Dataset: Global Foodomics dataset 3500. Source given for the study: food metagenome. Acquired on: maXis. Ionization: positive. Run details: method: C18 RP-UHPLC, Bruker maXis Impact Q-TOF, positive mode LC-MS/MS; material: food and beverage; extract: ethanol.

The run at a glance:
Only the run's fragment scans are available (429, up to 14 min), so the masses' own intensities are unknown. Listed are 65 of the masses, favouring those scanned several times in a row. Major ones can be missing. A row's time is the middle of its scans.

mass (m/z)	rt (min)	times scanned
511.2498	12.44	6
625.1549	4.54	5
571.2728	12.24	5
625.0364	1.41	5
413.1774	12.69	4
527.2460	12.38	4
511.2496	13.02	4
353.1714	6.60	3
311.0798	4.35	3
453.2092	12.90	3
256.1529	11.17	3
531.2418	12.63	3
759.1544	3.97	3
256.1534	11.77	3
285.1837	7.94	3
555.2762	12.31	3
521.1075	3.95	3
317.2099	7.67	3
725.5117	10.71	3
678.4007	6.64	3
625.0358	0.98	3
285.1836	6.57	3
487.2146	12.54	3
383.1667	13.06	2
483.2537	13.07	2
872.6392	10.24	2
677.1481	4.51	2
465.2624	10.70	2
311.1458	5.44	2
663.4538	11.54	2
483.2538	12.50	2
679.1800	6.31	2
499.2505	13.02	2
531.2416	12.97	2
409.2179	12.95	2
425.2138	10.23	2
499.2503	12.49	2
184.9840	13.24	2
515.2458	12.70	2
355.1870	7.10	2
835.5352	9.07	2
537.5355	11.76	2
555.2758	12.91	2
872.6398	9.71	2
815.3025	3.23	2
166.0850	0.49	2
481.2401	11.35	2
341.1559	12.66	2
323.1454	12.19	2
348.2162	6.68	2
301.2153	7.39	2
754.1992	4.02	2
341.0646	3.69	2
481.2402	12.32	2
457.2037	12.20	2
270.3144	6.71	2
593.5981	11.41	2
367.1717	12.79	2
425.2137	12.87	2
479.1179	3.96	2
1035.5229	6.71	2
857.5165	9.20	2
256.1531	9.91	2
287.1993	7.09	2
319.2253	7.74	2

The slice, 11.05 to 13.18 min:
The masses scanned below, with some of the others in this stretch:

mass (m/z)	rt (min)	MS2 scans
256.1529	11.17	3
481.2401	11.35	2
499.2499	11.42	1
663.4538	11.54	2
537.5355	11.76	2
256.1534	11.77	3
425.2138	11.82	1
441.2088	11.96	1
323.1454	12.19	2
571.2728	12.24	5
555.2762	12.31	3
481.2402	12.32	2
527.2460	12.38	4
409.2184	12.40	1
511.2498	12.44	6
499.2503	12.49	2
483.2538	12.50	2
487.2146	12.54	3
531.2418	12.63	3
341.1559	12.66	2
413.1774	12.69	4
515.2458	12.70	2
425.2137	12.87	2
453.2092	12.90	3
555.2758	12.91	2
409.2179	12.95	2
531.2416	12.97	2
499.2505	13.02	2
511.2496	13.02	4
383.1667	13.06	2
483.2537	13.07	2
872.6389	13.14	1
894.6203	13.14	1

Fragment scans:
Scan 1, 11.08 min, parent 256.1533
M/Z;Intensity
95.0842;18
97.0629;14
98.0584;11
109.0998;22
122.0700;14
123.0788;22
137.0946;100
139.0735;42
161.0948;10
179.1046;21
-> Composition C13H22NO4+; not identified further. (p = 0.97).
Fragment ions: m/z 179.1046 C11H15O2+ (loss of C2H7NO2); m/z 161.0948 C11H13O+; m/z 139.0735 C8H11O2+ (loss of C5H11NO2); m/z 137.0946 C9H13O+ (loss of C4H9NO3); m/z 123.0788 C8H11O+ (loss of C5H11NO3); m/z 109.0998 C8H13+ (loss of C5H9NO4); m/z 98.0584 C5H8NO+ (loss of C8H14O3); m/z 97.0629 C6H9O+ (loss of C7H13NO3); m/z 95.0842 C7H11+ (loss of C6H11NO4)

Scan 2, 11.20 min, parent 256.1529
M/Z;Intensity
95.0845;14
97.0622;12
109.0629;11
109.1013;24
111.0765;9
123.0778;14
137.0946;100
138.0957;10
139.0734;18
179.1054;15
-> Composition C13H22NO4+; not identified further. (p = 0.97).
Fragment ions: m/z 179.1054 C11H15O2+ (loss of C2H7NO2); m/z 139.0734 C8H11O2+ (loss of C5H11NO2); m/z 137.0946 C9H13O+ (loss of C4H9NO3); m/z 123.0778 C8H11O+ (loss of C5H11NO3); m/z 109.1013 C8H13+ (loss of C5H9NO4); m/z 109.0629 C7H9O+ (loss of C6H13NO3); m/z 97.0622 C6H9O+ (loss of C7H13NO3); m/z 95.0845 C7H11+ (loss of C6H11NO4)

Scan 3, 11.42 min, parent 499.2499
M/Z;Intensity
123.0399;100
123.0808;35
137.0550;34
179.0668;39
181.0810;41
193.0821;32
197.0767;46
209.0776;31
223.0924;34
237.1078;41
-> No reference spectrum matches. Candidate ion formulas, none certain: C23H40NaO10+, score 0.12.

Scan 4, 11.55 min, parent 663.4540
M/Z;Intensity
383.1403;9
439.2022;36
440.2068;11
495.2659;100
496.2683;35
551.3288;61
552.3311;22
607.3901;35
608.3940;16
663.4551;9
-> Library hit: Tris(2,4-di-tert-butylphenyl)phosphate; C42H63O4P; [M+H]+; CC(C)(C)c1ccc(OP(=O)(Oc2ccc(C(C)(C)C)cc2C(C)(C)C)Oc2ccc(C(C)(C)C)cc2C(C)(C)C)c(C(C)(C)C)c1. Class: Organic acids and derivatives / Organic phosphoric acids and derivatives.
Fragment ions: m/z 663.4551 precursor; m/z 607.3901 C38H56O4P+ (loss of C4H8); m/z 551.3288 C34H48O4P+ (loss of C8H16); m/z 495.2659 C30H40O4P+ (loss of C12H24); m/z 439.2022 C26H32O4P+; m/z 383.1403 C22H24O4P+

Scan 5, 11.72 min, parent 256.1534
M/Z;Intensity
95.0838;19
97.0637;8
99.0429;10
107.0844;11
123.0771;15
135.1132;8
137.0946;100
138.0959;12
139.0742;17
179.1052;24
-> Composition C13H22NO4+; not identified further. (p = 0.97).
Fragment ions: m/z 179.1052 C11H15O2+ (loss of C2H7NO2); m/z 139.0742 C8H11O2+ (loss of C5H11NO2); m/z 137.0946 C9H13O+ (loss of C4H9NO3); m/z 107.0844 C8H11+ (loss of C5H11NO4); m/z 99.0429 C5H7O2+ (loss of C8H15NO2); m/z 97.0637 C6H9O+ (loss of C7H13NO3); m/z 95.0838 C7H11+ (loss of C6H11NO4)

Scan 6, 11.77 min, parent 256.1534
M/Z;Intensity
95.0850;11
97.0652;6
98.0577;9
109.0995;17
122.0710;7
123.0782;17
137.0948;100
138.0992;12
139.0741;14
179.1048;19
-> Composition C13H22NO4+; not identified further. (p = 0.97).
Fragment ions: m/z 179.1048 C11H15O2+ (loss of C2H7NO2); m/z 139.0741 C8H11O2+ (loss of C5H11NO2); m/z 137.0948 C9H13O+ (loss of C4H9NO3); m/z 123.0782 C8H11O+ (loss of C5H11NO3); m/z 109.0995 C8H13+ (loss of C5H9NO4); m/z 98.0577 C5H8NO+ (loss of C8H14O3); m/z 97.0652 C6H9O+ (loss of C7H13NO3); m/z 95.0850 C7H11+ (loss of C6H11NO4)

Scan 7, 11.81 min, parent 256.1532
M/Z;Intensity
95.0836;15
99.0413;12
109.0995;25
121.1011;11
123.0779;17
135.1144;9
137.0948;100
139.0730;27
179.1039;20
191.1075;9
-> Composition C13H22NO4+; not identified further. (p = 0.97).
Fragment ions: m/z 179.1039 C11H15O2+ (loss of C2H7NO2); m/z 139.0730 C8H11O2+ (loss of C5H11NO2); m/z 137.0948 C9H13O+ (loss of C4H9NO3); m/z 135.1144 C10H15+ (loss of C3H7NO4); m/z 123.0779 C8H11O+ (loss of C5H11NO3); m/z 121.1011 C9H13+ (loss of C4H9NO4); m/z 109.0995 C8H13+ (loss of C5H9NO4); m/z 99.0413 C5H7O2+ (loss of C8H15NO2); m/z 95.0836 C7H11+ (loss of C6H11NO4)

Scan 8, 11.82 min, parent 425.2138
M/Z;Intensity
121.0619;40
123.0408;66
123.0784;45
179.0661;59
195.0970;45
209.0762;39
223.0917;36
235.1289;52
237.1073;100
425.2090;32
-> Ion C20H34NaO8+, likely [M+Na]+ of C20H34O8; structure open. (p = 0.87).
Fragment ions: m/z 425.2090 precursor; m/z 223.0917 C10H16NaO4+; m/z 195.0970 C9H16NaO3+; m/z 179.0661 C8H12NaO3+

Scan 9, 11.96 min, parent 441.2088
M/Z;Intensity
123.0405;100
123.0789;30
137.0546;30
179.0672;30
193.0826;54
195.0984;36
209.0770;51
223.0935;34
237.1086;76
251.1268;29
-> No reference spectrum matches. No formula scored well.

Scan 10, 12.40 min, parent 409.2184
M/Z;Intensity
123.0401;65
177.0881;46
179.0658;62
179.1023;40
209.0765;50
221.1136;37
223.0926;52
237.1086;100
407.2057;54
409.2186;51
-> Ion formula probably C20H34NaO7+. The call may need more than this one scan. (p = 0.61).
Fragment ions: m/z 409.2186 precursor; m/z 179.1023 C9H16NaO2+; m/z 179.0658 C8H12NaO3+

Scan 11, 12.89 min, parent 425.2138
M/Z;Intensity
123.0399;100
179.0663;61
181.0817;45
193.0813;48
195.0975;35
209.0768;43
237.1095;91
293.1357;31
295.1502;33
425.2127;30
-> Ion C20H34NaO8+, likely [M+Na]+ of C20H34O8; structure open. (p = 0.90).
Fragment ions: m/z 425.2127 precursor; m/z 293.1357 C14H22NaO5+ (loss of C6H12O3); m/z 179.0663 C8H12NaO3+

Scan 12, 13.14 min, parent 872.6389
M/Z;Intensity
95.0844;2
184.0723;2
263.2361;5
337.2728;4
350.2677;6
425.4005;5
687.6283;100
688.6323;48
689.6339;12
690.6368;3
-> Level 3: PS 42:2 | C48H90NO10P | [M+H]+. Only the total of carbons and double bonds is known.
Fragment ions: m/z 350.2677 C21H36NO3+; m/z 337.2728 C21H37O3+; m/z 263.2361 C18H31O+

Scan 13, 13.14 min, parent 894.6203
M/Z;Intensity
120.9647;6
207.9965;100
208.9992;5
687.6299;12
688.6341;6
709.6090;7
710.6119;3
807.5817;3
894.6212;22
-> Appears at about the same time as scan 12, and the two masses fit one molecule, C48H90NO10P, as [M+H]+ there and [M+Na]+ here. So this ion is probably C48H90NNaO10P+.

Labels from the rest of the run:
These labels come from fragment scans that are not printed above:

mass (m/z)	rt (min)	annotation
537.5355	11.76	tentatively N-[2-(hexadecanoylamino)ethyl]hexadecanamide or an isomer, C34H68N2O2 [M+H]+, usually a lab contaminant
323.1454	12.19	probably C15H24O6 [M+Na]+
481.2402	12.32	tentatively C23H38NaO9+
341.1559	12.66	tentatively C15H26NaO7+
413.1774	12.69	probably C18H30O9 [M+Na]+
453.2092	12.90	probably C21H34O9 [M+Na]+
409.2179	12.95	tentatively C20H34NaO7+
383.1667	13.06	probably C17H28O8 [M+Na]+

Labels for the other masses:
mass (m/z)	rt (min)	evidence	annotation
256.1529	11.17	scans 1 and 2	C13H22NO4+
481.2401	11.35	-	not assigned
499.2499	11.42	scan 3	not assigned
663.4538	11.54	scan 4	putatively Tris(2,4-di-tert-butylphenyl)phosphate, C42H63O4P [M+H]+, usually a lab contaminant
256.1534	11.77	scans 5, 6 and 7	C13H22NO4+
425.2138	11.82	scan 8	probably C20H34O8 [M+Na]+
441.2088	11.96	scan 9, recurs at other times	not assigned (perhaps background, or a peak's tail)
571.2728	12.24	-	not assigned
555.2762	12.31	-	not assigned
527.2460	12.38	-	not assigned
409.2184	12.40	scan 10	tentatively C20H34NaO7+
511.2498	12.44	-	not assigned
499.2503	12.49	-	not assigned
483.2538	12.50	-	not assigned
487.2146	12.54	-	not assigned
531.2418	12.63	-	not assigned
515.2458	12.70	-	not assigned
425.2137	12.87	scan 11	probably C20H34O8 [M+Na]+
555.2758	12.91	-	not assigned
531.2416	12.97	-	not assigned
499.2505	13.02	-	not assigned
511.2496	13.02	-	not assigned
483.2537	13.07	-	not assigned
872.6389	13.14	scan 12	PS 42:2, C48H90NO10P [M+H]+
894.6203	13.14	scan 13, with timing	probably [M+Na]+ of the molecule that gives 872.6389 (PS 42:2)

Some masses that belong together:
- At 13.14 min, 2 masses probably come from one molecule, PS 42:2 (C48H90NO10P): 872.6389 [M+H]+ and 894.6203 [M+Na]+.